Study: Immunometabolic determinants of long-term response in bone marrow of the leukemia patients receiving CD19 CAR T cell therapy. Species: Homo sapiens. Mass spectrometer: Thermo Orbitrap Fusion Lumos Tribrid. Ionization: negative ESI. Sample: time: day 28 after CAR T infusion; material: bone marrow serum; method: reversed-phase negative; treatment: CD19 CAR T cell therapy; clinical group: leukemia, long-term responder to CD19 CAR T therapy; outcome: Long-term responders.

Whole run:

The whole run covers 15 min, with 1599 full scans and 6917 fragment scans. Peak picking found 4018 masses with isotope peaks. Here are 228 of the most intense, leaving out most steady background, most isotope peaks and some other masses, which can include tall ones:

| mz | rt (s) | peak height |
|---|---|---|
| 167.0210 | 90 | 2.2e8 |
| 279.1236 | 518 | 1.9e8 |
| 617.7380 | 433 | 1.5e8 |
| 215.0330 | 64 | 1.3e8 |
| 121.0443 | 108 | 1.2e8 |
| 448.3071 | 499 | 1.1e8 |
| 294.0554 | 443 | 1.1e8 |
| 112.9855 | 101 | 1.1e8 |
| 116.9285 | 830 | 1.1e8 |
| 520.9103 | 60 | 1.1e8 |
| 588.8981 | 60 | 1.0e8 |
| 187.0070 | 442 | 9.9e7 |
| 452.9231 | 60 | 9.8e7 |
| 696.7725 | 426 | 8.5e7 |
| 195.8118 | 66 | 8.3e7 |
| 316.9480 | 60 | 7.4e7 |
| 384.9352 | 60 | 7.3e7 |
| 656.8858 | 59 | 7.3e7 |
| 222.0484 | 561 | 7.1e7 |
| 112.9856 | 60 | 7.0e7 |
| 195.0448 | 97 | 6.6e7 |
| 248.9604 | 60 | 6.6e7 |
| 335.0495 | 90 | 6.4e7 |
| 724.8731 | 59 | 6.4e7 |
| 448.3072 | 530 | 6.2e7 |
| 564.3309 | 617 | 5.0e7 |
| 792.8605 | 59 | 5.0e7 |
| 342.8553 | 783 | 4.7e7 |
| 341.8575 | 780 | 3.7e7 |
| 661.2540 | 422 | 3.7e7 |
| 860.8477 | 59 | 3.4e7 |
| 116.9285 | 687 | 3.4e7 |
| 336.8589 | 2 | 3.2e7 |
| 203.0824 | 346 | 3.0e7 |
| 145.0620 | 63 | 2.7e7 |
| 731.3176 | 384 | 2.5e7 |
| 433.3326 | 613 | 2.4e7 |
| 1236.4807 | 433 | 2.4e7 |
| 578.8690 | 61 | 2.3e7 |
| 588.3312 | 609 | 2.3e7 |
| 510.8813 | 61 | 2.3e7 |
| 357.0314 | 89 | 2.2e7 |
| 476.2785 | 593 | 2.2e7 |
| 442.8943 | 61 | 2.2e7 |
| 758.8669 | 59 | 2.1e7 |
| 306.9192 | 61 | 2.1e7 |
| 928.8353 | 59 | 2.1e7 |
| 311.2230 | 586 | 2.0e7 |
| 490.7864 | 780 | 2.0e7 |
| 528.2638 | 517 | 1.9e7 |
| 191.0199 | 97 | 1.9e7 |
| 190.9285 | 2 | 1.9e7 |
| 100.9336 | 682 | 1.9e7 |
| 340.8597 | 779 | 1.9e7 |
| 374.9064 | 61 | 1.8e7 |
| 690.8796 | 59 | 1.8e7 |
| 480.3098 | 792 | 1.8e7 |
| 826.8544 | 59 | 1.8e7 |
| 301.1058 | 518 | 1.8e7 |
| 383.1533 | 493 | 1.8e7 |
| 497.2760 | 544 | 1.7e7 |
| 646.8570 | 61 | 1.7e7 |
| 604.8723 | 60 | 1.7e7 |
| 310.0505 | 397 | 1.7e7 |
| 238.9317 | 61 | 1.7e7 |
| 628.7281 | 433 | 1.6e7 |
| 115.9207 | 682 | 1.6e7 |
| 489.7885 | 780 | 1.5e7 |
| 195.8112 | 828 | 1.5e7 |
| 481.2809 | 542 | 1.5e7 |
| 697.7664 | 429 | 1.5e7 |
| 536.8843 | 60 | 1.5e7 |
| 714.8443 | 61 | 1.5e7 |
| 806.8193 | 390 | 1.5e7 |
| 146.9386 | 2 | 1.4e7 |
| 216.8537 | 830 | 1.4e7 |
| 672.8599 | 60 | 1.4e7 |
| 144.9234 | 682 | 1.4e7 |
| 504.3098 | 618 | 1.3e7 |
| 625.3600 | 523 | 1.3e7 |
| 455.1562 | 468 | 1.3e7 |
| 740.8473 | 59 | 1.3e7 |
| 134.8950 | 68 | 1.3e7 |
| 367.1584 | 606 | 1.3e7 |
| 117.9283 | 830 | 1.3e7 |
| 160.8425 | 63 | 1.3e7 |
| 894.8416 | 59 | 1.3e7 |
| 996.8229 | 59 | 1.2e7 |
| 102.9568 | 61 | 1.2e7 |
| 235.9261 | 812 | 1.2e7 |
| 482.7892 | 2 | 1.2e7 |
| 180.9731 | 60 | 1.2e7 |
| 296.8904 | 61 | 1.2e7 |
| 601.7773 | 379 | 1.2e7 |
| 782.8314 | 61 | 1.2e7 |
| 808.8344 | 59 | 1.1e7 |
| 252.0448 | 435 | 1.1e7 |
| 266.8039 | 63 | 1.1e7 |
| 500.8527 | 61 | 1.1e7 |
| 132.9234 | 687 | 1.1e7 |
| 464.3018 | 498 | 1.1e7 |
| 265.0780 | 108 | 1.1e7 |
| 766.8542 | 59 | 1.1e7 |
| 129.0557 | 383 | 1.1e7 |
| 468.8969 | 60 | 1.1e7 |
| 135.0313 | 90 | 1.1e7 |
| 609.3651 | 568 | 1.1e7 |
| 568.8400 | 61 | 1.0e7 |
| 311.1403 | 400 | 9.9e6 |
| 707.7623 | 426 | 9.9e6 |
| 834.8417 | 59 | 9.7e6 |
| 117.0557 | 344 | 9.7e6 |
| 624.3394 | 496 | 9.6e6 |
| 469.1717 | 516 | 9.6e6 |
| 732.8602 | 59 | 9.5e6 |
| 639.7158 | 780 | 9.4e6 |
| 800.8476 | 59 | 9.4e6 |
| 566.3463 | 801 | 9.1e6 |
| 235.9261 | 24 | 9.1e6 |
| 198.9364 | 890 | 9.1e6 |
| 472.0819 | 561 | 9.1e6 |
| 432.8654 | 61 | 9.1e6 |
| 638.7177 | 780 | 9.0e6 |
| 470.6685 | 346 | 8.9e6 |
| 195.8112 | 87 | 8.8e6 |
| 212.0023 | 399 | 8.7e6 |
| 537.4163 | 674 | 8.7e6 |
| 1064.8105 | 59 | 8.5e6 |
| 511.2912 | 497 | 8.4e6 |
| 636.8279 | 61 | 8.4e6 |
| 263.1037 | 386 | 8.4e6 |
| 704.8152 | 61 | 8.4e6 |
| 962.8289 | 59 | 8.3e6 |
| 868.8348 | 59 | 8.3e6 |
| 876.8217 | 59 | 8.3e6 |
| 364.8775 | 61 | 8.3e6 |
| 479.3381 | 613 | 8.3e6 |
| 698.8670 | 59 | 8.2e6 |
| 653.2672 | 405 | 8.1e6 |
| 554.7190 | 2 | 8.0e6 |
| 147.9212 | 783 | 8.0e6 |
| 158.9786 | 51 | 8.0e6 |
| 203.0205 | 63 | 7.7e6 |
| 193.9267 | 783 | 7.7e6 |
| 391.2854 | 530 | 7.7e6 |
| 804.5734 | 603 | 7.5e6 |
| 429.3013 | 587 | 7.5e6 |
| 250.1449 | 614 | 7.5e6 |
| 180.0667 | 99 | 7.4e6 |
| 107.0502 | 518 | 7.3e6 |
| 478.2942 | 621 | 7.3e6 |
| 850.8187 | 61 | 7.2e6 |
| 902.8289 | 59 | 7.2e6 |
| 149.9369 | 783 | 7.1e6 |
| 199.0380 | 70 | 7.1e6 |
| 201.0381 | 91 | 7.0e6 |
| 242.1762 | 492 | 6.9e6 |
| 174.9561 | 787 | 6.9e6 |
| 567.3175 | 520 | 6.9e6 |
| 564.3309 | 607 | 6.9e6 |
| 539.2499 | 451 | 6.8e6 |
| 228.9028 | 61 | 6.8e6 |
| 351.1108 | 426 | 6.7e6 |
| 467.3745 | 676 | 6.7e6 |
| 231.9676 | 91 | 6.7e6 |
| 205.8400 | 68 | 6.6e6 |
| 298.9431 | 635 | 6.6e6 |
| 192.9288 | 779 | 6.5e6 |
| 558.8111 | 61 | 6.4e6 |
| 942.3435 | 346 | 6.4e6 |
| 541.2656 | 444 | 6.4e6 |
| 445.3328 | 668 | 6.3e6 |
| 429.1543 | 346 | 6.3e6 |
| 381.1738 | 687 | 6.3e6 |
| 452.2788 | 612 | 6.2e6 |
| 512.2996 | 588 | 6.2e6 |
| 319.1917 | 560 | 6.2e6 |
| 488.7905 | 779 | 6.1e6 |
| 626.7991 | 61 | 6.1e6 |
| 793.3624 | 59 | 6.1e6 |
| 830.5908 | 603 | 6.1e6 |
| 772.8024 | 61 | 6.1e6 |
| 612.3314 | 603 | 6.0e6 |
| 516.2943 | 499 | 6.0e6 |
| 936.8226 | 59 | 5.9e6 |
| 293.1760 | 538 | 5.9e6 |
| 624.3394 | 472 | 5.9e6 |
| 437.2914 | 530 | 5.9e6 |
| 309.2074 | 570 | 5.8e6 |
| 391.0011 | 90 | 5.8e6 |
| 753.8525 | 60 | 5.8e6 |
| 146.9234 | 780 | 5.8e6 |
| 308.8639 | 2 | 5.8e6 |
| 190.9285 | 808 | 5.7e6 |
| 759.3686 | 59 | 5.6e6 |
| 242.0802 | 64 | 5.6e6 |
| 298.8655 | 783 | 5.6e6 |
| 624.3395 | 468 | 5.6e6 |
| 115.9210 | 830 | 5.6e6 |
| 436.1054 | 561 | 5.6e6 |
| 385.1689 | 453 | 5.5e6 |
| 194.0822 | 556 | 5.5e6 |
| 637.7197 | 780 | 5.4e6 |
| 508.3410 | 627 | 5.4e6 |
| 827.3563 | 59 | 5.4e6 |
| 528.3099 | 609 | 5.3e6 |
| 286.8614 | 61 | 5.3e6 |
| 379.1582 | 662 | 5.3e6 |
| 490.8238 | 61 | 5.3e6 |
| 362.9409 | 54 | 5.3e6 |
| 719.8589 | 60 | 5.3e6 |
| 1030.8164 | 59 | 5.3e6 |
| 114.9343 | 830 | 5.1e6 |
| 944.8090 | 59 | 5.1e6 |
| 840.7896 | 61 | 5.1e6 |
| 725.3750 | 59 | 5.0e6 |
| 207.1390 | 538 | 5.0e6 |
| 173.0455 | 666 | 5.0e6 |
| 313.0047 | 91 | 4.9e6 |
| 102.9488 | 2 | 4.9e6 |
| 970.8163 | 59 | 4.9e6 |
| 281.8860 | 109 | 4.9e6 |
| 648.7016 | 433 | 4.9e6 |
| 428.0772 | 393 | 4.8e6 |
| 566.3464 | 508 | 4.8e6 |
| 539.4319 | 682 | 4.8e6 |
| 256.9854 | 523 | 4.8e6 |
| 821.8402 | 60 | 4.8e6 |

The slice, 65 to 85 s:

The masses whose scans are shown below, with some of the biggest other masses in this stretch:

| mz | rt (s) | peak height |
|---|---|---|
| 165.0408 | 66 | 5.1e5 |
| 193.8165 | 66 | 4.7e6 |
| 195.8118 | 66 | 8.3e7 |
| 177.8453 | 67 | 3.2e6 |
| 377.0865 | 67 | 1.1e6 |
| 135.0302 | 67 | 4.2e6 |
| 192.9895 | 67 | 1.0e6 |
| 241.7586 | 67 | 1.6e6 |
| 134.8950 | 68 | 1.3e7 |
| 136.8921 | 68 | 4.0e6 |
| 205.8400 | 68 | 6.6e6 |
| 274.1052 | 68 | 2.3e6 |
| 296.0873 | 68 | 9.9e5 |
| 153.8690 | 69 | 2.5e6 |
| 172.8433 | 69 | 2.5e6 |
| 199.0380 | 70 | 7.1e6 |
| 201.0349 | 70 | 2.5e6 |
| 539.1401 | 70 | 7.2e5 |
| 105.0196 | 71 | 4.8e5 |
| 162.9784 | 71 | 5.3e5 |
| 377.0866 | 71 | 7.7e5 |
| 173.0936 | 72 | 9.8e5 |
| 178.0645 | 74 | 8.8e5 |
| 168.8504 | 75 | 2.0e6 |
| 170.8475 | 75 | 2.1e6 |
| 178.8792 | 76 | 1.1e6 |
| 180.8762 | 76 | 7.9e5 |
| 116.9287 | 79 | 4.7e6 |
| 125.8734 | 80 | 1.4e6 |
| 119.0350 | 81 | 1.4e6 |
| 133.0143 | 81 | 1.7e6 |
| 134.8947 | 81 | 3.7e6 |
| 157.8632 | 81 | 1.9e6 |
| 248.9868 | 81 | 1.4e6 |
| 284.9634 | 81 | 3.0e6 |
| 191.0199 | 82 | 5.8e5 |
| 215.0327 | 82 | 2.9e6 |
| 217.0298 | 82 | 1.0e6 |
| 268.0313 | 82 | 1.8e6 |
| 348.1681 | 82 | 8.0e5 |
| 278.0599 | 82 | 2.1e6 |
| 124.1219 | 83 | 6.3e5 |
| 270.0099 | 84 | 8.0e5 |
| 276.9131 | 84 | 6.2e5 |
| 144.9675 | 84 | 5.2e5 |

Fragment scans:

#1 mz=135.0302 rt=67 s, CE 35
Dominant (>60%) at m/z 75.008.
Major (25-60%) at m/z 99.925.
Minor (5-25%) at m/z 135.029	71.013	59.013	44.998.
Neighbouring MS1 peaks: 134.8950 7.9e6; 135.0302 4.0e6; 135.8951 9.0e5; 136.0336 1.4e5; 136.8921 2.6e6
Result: Composition C4H7O5-; not identified further. Estimated probability 1.00.
Peaks:
135.029 = C4H7O5- (precursor)
75.008 = C2H3O3- (C2H4O2 lost)
71.013 = C3H3O2- (CH2O2 + H2O lost)
59.013 = C2H3O2- (C2H4O3 lost)
44.998 = CHO2- (C3H6O3 lost)

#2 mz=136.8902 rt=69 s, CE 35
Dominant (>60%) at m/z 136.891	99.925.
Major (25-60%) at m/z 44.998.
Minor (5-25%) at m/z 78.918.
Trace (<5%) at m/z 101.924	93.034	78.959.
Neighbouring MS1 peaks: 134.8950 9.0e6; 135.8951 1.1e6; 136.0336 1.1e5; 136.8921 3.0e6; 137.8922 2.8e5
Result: Likely inorganic or metal-containing ion. Estimated probability 0.80.

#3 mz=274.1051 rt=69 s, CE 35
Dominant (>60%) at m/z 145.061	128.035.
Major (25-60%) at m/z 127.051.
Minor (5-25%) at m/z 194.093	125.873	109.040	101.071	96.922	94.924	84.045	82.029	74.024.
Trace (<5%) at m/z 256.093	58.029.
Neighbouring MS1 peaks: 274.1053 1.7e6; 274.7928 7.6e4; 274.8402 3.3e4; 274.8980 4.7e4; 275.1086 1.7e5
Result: Composition C10H16N3O6-; not identified further. Estimated probability 1.00. Class: Carboxylic acids and derivatives.
Peaks:
256.093 = C10H14N3O5- (H2O lost)
194.093 = C9H12N3O2- (CH4O4 lost)
145.061 = C5H9N2O3- (C5H7NO3 lost)
128.035 = C5H6NO3- (C5H10N2O3 lost)
127.051 = C5H7N2O2- (C5H9NO4 lost)
109.040 = C5H5N2O- (C5H11NO5 lost)
101.071 = C4H9N2O- (C6H7NO5 lost)
84.045 = C4H6NO- (C6H10N2O5 lost)
82.029 = C4H4NO- (C6H12N2O5 lost)
74.024 = C2H4NO2-
58.029 = C2H4NO-

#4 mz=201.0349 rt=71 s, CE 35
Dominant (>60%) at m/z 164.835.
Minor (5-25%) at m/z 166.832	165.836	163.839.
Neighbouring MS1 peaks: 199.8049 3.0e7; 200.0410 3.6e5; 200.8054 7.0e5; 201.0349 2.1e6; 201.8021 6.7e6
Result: Likely inorganic or metal-containing ion. Estimated probability 0.80.

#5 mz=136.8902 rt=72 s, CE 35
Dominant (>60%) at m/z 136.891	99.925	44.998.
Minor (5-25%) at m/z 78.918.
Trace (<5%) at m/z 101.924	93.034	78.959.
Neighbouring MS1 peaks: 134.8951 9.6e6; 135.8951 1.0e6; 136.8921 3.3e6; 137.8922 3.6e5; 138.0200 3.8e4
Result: Likely inorganic or metal-containing ion. Estimated probability 0.80.

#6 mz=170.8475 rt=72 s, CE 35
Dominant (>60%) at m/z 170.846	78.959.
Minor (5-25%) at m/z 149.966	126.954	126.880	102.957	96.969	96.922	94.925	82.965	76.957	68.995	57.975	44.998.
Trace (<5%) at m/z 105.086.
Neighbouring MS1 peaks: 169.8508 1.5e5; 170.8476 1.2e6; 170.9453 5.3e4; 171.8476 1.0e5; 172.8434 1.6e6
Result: Likely inorganic or metal-containing ion. Estimated probability 0.80.

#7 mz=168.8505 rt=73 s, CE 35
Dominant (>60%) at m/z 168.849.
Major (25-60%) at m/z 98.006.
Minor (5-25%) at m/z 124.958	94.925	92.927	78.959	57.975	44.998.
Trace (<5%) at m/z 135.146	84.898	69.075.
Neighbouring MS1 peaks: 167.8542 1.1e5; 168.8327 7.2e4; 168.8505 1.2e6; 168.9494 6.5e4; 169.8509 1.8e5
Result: Likely inorganic or metal-containing ion. Estimated probability 0.80.

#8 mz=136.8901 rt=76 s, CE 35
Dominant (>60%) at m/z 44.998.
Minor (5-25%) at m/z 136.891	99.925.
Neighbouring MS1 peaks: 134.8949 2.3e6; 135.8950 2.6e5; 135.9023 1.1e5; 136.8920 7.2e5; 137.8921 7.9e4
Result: Likely inorganic or metal-containing ion. A better scan would help confirm this. Estimated probability 0.78.

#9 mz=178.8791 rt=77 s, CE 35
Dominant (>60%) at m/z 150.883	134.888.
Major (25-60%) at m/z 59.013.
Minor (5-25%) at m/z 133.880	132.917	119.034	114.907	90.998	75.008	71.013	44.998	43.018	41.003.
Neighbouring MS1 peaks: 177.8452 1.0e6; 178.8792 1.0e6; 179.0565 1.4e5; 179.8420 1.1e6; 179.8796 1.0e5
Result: Likely inorganic or metal-containing ion. A better scan would help confirm this. Estimated probability 0.78.

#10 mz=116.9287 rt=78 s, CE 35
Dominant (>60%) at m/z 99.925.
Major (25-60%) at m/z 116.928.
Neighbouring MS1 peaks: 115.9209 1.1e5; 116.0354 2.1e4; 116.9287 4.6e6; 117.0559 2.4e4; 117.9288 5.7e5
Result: Likely inorganic or metal-containing ion. A better scan would help confirm this. Estimated probability 0.78.

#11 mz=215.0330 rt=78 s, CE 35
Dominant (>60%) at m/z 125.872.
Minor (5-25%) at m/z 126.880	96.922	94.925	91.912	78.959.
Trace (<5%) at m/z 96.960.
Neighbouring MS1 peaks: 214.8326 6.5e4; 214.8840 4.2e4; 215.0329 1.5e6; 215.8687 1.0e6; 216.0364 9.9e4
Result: Likely inorganic or metal-containing ion. Estimated probability 0.80.

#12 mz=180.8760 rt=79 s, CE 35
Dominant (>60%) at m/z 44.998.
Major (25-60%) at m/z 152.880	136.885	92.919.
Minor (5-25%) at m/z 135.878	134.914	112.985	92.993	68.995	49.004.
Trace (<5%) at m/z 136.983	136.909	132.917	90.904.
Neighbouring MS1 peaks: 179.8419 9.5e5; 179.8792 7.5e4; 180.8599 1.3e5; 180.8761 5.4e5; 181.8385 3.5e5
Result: Losses from the precursor: CO to 152.880, CO2 to 136.885.

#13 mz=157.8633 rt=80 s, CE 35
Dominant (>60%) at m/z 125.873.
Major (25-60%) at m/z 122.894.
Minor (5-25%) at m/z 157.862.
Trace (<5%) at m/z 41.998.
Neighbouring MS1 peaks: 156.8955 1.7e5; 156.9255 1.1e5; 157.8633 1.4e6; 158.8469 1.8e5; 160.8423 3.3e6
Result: Likely inorganic or metal-containing ion. A better scan would help confirm this. Estimated probability 0.78.

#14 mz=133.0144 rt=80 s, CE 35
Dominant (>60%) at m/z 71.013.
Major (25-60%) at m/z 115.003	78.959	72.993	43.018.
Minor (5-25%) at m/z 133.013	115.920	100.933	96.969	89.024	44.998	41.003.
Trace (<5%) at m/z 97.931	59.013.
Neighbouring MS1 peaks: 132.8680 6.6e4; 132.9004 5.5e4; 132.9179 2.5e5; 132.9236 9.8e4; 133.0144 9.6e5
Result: Putatively Malic acid (C4H6O5, [M-H]-): O=C(O)CC(O)C(=O)O.
Peaks:
133.013 = C4H5O5- (precursor)
115.003 = C4H3O4- (H2O lost)
89.024 = C3H5O3- (CO2 lost)
72.993 = C2HO3- (C2H4O2 lost)
71.013 = C3H3O2- (CH2O3 lost)
59.013 = C2H3O2- acetate or sugar cross-ring ion
44.998 = CHO2- (C3H4O3 lost)
43.018 = C2H3O- (C2H2O4 lost)
41.003 = C2HO- (C2H4O4 lost)

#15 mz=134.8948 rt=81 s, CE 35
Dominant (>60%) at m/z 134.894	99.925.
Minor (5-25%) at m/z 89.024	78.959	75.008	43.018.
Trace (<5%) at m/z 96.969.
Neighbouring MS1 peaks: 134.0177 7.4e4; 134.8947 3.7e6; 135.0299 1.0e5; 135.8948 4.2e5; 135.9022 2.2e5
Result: Likely inorganic or metal-containing ion. A better scan would help confirm this. Estimated probability 0.78.

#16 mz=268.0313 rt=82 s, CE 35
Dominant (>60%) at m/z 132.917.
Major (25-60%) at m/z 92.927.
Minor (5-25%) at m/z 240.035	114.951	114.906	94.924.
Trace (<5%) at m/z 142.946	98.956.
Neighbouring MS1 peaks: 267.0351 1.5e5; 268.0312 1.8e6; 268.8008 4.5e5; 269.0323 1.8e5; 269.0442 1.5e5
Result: Likely inorganic or metal-containing ion. Estimated probability 0.80.

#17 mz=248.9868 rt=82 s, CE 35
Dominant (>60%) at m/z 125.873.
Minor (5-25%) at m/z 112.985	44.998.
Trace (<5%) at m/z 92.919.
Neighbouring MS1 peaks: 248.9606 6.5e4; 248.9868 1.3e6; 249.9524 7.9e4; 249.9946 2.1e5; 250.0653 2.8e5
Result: Likely inorganic or metal-containing ion. Estimated probability 0.80.

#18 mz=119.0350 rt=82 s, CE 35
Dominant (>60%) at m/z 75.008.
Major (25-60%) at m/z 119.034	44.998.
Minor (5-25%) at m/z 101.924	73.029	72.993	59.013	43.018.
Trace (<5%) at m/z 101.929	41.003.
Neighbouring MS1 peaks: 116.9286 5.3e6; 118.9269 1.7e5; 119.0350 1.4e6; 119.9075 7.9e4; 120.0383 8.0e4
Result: Composition C4H7O4-; not identified further. Estimated probability 1.00. Class: Organooxygen compounds.
Peaks:
119.034 = C4H7O4- (precursor)
75.008 = C2H3O3- (C2H4O lost)
73.029 = C3H5O2- (CH2O2 lost)
72.993 = C2HO3- (C2H6O lost)
59.013 = C2H3O2- (C2H4O2 lost)
44.998 = CHO2- (C3H6O2 lost)
43.018 = C2H3O- (C2H4O3 lost)
41.003 = C2HO- (C2H6O3 lost)

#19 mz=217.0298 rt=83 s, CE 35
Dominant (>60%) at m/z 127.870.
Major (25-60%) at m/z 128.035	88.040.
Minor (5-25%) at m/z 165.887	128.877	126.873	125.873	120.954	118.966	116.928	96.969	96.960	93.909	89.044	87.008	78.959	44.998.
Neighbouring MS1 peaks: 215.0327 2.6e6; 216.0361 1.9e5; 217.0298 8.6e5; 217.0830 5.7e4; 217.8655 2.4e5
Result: Likely inorganic or metal-containing ion. Estimated probability 0.80.

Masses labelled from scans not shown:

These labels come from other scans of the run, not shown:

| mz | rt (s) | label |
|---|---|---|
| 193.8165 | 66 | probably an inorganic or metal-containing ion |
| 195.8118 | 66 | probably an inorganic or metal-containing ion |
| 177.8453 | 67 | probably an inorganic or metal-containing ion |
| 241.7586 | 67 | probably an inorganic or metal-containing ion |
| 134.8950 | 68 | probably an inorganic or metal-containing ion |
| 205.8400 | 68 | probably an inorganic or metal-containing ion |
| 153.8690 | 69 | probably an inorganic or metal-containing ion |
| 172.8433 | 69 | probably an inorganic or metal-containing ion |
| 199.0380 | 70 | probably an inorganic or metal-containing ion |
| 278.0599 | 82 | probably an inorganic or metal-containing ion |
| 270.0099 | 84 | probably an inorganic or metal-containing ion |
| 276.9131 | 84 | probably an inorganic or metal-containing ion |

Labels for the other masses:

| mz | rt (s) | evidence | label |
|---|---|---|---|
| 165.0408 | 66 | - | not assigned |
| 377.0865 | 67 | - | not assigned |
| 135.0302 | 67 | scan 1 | C4H7O5- |
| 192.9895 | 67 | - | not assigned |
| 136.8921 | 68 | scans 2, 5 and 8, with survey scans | probably an isotope peak of 134.8950 |
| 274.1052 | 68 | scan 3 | C10H16N3O6- |
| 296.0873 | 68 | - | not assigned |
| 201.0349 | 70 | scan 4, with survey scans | probably an isotope peak of 199.0380 |
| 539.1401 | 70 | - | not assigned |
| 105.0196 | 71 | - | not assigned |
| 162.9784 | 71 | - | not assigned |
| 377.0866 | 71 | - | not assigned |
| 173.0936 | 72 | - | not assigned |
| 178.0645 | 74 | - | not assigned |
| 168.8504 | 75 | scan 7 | probably an inorganic or metal-containing ion |
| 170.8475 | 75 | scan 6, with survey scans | probably an isotope peak of 168.8504 |
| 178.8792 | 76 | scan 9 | probably an inorganic or metal-containing ion |
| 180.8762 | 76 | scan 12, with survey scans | probably an isotope peak of 178.8792 |
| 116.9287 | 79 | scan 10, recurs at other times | probably an inorganic or metal-containing ion (perhaps background, or a peak's tail) |
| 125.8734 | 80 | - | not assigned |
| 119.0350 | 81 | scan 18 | C4H7O4- |
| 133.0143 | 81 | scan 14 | putatively Malic acid, C4H6O5 [M-H]- |
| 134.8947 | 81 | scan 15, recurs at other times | probably an inorganic or metal-containing ion (perhaps background, or a peak's tail) |
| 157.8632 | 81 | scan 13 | probably an inorganic or metal-containing ion |
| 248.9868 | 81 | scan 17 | probably an inorganic or metal-containing ion |
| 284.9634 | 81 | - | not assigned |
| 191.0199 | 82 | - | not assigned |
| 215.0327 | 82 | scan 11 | probably an inorganic or metal-containing ion |
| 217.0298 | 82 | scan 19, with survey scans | probably an isotope peak of 215.0327 |
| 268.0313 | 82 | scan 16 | probably an inorganic or metal-containing ion |
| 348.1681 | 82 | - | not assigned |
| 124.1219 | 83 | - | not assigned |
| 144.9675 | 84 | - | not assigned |